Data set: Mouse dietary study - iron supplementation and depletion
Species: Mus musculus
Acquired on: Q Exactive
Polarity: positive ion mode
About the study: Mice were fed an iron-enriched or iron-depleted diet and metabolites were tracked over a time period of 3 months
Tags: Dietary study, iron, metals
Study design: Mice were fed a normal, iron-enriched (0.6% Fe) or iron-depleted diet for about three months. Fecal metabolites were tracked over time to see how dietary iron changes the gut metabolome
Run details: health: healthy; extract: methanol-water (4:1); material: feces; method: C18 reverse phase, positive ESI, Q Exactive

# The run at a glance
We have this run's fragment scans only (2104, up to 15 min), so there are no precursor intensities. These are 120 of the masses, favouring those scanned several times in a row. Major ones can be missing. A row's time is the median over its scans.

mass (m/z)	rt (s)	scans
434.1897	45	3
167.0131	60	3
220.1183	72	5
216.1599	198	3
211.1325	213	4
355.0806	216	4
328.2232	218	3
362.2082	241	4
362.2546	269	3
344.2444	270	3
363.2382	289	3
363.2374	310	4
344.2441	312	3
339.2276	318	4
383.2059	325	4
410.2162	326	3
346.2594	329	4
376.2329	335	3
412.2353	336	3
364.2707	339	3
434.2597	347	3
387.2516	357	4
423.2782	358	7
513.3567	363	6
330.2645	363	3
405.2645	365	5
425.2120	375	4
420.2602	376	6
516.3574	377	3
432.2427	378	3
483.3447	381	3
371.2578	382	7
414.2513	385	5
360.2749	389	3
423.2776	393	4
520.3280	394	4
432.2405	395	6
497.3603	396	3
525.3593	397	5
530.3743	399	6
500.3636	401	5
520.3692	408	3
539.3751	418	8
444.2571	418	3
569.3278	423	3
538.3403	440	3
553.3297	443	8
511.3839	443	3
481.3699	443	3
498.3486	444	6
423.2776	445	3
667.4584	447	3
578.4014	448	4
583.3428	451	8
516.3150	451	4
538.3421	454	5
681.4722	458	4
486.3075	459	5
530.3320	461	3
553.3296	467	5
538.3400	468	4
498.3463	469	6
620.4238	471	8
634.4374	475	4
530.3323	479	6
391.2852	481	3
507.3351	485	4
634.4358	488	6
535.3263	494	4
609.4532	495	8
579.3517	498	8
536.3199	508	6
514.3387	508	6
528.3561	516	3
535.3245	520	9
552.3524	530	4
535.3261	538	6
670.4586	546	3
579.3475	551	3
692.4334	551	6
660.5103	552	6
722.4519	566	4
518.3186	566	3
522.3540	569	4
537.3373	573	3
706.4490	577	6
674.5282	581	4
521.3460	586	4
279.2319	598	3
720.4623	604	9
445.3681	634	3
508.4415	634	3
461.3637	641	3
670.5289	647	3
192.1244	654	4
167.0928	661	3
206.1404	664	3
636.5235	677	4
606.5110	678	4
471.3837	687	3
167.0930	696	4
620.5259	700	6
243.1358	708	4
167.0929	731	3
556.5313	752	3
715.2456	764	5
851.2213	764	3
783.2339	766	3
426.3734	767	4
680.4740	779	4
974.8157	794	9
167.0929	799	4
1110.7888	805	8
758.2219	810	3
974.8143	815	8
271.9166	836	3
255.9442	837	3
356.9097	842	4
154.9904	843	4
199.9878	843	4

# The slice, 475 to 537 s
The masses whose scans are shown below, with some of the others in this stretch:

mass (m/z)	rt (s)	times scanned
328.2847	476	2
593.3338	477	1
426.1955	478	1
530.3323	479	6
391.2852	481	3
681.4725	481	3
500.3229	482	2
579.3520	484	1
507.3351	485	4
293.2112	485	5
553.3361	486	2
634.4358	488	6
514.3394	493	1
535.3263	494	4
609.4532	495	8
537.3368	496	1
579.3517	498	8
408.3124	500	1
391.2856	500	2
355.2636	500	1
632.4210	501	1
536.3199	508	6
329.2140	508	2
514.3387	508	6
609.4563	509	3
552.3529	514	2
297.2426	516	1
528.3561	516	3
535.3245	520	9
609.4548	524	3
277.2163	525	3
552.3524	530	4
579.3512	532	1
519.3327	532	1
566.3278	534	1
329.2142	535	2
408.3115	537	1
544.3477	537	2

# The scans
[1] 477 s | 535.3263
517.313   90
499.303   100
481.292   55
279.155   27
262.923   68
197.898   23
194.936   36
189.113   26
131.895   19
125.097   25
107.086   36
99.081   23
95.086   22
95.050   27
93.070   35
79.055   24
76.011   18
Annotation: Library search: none. Formula: undetermined. Fragments with one fitting formula: 125.097 C8H13O+, 107.086 C8H11+, 99.081 C6H11O+, 95.086 C7H11+, 95.050 C6H7O+, 93.070 C7H9+, 79.055 C6H7+.

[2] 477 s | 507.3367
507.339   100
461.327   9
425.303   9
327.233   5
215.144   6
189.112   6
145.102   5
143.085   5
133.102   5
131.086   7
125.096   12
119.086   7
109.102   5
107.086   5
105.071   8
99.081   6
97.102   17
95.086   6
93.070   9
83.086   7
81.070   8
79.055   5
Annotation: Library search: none. Formula: undetermined. Fragments with one fitting formula: 145.102 C11H13+, 143.085 C11H11+, 133.102 C10H13+, 131.086 C10H11+, 119.086 C9H11+, 109.102 C8H13+, 107.086 C8H11+, 105.071 C8H9+, 99.081 C6H11O+, 97.102 C7H13+, 95.086 C7H11+, 93.070 C7H9+, 83.086 C6H11+, 81.070 C6H9+, 79.055 C6H7+.

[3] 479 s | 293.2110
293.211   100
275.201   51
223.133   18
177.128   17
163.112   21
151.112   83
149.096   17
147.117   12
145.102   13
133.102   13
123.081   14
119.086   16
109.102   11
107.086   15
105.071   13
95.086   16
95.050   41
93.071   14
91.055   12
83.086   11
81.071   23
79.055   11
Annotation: Ion formula C18H29O3+; adduct and structure open. Estimated probability 1.00. Class: Fatty Acyls.
Peaks: m/z 79.055 C6H7+; m/z 81.071 C6H9+; m/z 83.086 C6H11+; m/z 91.055 C7H7+; m/z 93.071 C7H9+; m/z 95.050 C6H7O+; m/z 95.086 C7H11+; m/z 105.071 C8H9+; m/z 107.086 C8H11+; m/z 109.102 C8H13+; m/z 119.086 C9H11+; m/z 123.081 C8H11O+; m/z 133.102 C10H13+; m/z 145.102 C11H13+; m/z 147.117 C11H15+; m/z 149.096 C10H13O+; m/z 151.112 C10H15O+; m/z 163.112 C11H15O+; m/z 177.128 C12H17O+; m/z 223.133 C13H19O3+ (C5H10 lost); m/z 275.201 C18H27O2+ (H2O lost); m/z 293.211 C18H29O3+ (precursor)

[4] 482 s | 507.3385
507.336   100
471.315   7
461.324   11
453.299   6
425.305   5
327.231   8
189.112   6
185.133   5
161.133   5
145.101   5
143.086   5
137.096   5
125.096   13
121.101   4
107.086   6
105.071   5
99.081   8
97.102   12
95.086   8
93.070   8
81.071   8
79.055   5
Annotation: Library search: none. Formula: undetermined. Fragments with one fitting formula: 161.133 C12H17+, 143.086 C11H11+, 121.101 C9H13+, 107.086 C8H11+, 105.071 C8H9+, 99.081 C6H11O+, 97.102 C7H13+, 95.086 C7H11+, 93.070 C7H9+, 81.071 C6H9+, 79.055 C6H7+.

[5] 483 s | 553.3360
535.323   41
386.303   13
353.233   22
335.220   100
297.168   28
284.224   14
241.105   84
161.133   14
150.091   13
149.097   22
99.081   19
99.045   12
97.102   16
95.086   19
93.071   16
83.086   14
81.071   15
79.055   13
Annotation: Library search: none. Formula: undetermined. Fragments with one fitting formula: 161.133 C12H17+, 149.097 C10H13O+, 99.081 C6H11O+, 99.045 C5H7O2+, 97.102 C7H13+, 95.086 C7H11+, 83.086 C6H11+, 81.071 C6H9+, 79.055 C6H7+.

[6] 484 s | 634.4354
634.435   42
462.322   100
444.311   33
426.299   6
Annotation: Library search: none. Tentative formulas, best first: C33H64NO8S+ 0.09.

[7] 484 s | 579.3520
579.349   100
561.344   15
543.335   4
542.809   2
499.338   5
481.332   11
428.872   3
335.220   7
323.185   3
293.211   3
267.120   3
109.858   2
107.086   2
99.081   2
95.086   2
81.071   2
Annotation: C30H52NaO9+; most likely C30H52O9 as [M+Na]+. No structure assigned. A better scan would help confirm this. Estimated probability 0.70.
Peaks: m/z 81.071 C6H9+; m/z 95.086 C7H11+; m/z 99.081 C6H11O+; m/z 107.086 C8H11+; m/z 323.185 C16H28NaO5+; m/z 335.220 C18H32NaO4+; m/z 561.344 C30H50NaO8+ (H2O lost); m/z 579.349 C30H52NaO9+ (precursor)

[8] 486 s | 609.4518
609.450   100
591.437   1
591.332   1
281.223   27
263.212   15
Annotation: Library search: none. Tentative formulas, best first: C31H65N2O7S+ 0.68. If C31H65N2O7S+: peaks explained: 281.223 C16H29N2O2+, 263.212 C16H27N2O+.

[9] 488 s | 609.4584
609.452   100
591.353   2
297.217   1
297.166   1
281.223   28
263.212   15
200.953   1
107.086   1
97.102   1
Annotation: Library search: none. Tentative formulas, best first: C33H61N4O6+ 0.16. Fragments with one fitting formula: 107.086 C8H11+, 97.102 C7H13+.

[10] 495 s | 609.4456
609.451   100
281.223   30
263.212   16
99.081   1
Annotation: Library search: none. Tentative formulas, best first: C34H61N2O7+ 0.33.

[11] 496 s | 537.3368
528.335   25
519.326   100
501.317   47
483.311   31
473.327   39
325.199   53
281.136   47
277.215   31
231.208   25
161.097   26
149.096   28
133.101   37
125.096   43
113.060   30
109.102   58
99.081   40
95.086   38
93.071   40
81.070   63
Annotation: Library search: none. Tentative formulas, best first: C29H49N2O5S+ 0.88. If C29H49N2O5S+: fragment formulas: 519.326 C29H47N2O4S+, 501.317 C29H45N2O3S+, 473.327 C29H45O5+, 281.136 C19H21S+, 277.215 C13H29N2O4+, 231.208 C12H27N2O2+, 161.097 C11H13O+, 149.096 C10H13O+, 133.101 C10H13+, 125.096 C8H13O+, 113.060 C6H9O2+, 109.102 C8H13+, 99.081 C6H11O+, 95.086 C7H11+, 93.071 C7H9+, 81.070 C6H9+. Mass differences fit H2O to 519.326, 2 H2O to 501.317.

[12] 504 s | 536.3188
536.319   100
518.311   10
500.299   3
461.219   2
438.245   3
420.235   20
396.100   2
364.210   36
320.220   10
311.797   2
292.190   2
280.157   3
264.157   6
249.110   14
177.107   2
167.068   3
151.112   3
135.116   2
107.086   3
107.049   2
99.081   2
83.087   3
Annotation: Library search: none. Tentative formulas, best first: C24H46N3O10+ 0.20. Mass differences fit H2O to 518.311. Fragments with one fitting formula: 107.086 C8H11+, 99.081 C6H11O+, 83.087 C6H11+.

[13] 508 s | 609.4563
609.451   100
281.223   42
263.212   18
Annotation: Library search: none. Tentative formulas, best first: C33H61N4O6+ 0.09.

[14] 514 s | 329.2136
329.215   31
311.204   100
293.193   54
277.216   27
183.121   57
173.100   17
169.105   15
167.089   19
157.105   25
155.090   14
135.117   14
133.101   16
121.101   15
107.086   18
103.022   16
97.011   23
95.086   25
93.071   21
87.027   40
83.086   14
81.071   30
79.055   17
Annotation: Ion formula C18H33O3S+; adduct and structure open. Estimated probability 0.91.
Peaks: m/z 79.055 C6H7+; m/z 81.071 C6H9+; m/z 83.086 C6H11+; m/z 87.027 C4H7S+; m/z 93.071 C7H9+; m/z 95.086 C7H11+; m/z 97.011 C5H5S+; m/z 103.022 C4H7OS+; m/z 107.086 C8H11+; m/z 121.101 C9H13+; m/z 133.101 C10H13+; m/z 135.117 C10H15+; m/z 155.090 C9H15S+; m/z 157.105 C9H17S+; m/z 167.089 C10H15S+; m/z 169.105 C10H17S+; m/z 173.100 C9H17OS+; m/z 183.121 C11H19S+; m/z 277.216 C18H29O2+; m/z 311.204 C18H31O2S+ (H2O lost); m/z 329.215 C18H33O3S+ (precursor)

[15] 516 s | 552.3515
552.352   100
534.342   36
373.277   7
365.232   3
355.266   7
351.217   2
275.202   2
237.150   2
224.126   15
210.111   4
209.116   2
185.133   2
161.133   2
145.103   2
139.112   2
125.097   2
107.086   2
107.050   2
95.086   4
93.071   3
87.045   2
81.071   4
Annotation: Best ion formula, uncertain: C28H51NNaO8+. Another ion of the same compound would help confirm this. Estimated probability 0.85.
Peaks: m/z 81.071 C6H9+; m/z 87.045 C4H7O2+; m/z 93.071 C7H9+; m/z 95.086 C7H11+; m/z 107.050 C7H7O+; m/z 107.086 C8H11+; m/z 125.097 C8H13O+; m/z 139.112 C9H15O+; m/z 161.133 C12H17+; m/z 185.133 C14H17+; m/z 209.116 C10H18NaO3+; m/z 210.111 C9H17NNaO3+; m/z 224.126 C10H19NNaO3+; m/z 237.150 C14H21O3+; m/z 275.202 C18H27O2+; m/z 534.342 C28H49NNaO7+ (H2O lost); m/z 552.352 C28H51NNaO8+ (precursor)

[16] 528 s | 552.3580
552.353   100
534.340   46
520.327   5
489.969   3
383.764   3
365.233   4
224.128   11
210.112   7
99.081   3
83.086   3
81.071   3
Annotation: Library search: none. Formula: undetermined. Fragments with one fitting formula: 99.081 C6H11O+, 83.086 C6H11+, 81.071 C6H9+.

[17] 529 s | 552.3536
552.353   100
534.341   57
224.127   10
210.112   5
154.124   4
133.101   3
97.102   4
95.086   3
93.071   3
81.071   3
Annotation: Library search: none. Formula: undetermined. Fragments with one fitting formula: 154.124 C9H16NO+, 97.102 C7H13+, 81.071 C6H9+.

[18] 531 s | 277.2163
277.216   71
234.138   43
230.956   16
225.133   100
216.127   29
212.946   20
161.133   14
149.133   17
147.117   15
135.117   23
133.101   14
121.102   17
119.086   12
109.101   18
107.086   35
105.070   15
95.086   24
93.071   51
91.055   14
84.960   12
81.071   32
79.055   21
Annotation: Ion formula C18H29O2+; adduct and structure open. Estimated probability 1.00.
Peaks: m/z 79.055 C6H7+; m/z 81.071 C6H9+; m/z 91.055 C7H7+; m/z 93.071 C7H9+; m/z 95.086 C7H11+; m/z 105.070 C8H9+; m/z 107.086 C8H11+; m/z 109.101 C8H13+; m/z 119.086 C9H11+; m/z 121.102 C9H13+; m/z 133.101 C10H13+; m/z 135.117 C10H15+; m/z 147.117 C11H15+; m/z 149.133 C11H17+; m/z 161.133 C12H17+; m/z 277.216 C18H29O2+ (precursor)

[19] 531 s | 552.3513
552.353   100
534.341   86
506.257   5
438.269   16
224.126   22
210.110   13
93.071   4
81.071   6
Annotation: Best ion formula, uncertain: C28H51NNaO8+. Another ion of the same compound would help confirm this. Estimated probability 0.58.
Peaks: m/z 81.071 C6H9+; m/z 93.071 C7H9+; m/z 210.110 C9H17NNaO3+; m/z 224.126 C10H19NNaO3+; m/z 534.341 C28H49NNaO7+ (H2O lost); m/z 552.353 C28H51NNaO8+ (precursor)

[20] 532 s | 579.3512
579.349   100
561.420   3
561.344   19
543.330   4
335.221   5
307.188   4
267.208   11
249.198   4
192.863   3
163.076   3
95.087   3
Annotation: Best ion formula, uncertain: C30H52NaO9+. Estimated probability 0.70.
Peaks: m/z 163.076 C10H11O2+; m/z 307.188 C16H28NaO4+; m/z 335.221 C18H32NaO4+; m/z 561.344 C30H50NaO8+ (H2O lost); m/z 579.349 C30H52NaO9+ (precursor)

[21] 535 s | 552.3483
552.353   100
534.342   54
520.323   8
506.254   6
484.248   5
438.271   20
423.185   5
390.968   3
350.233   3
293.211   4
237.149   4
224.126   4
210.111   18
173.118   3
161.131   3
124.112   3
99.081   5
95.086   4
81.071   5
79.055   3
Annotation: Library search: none. Formula: undetermined. Mass differences fit CH4O to 520.323. Fragments with one fitting formula: 173.118 C9H17O3+, 124.112 C8H14N+, 99.081 C6H11O+, 95.086 C7H11+, 81.071 C6H9+, 79.055 C6H7+.

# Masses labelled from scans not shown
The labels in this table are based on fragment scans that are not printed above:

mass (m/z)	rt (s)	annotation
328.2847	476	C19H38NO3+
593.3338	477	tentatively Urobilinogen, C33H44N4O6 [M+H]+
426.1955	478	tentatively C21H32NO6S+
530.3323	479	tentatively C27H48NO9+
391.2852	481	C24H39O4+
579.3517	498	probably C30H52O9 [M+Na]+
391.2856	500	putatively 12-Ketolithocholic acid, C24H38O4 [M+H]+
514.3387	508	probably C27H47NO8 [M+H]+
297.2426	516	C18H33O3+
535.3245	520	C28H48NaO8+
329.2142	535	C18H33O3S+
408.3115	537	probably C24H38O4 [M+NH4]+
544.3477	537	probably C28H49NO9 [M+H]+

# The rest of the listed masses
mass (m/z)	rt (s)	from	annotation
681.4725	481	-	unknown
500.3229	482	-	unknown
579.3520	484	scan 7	probably C30H52O9 [M+Na]+
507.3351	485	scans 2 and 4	unknown
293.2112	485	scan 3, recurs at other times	C18H29O3+ (perhaps background, or a peak's tail)
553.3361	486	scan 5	unknown
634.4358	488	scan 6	unknown
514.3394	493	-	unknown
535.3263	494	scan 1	unknown
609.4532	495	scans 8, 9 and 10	unknown
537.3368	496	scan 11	unknown
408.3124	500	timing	probably [M+NH4]+ of the molecule that gives 391.2856 (putatively 12-Ketolithocholic acid)
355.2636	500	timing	probably [M+H-2H2O]+ of the molecule that gives 391.2856 (putatively 12-Ketolithocholic acid)
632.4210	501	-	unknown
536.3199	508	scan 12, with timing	probably [M+Na]+ of the molecule that gives 514.3387 (C27H47NO8)
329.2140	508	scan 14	C18H33O3S+
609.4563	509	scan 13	unknown
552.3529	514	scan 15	tentatively C28H51NNaO8+
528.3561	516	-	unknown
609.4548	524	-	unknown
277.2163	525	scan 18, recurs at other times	C18H29O2+ (perhaps background, or a peak's tail)
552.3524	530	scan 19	tentatively C28H51NNaO8+
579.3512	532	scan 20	tentatively C30H52NaO9+
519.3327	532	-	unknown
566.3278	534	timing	probably [M+Na]+ of the molecule that gives 544.3477 (C28H49NO9)

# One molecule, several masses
- At 500 s, 3 masses probably come from one molecule, putatively 12-Ketolithocholic acid (C24H38O4): 391.2856 [M+H]+, 408.3124 [M+NH4]+ and 355.2636 [M+H-2H2O]+.
- At 508 s, 2 masses probably come from one molecule, C27H47NO8: 514.3387 [M+H]+ and 536.3199 [M+Na]+.
- At 537 s, 2 masses probably come from one molecule, C28H49NO9: 544.3477 [M+H]+ and 566.3278 [M+Na]+.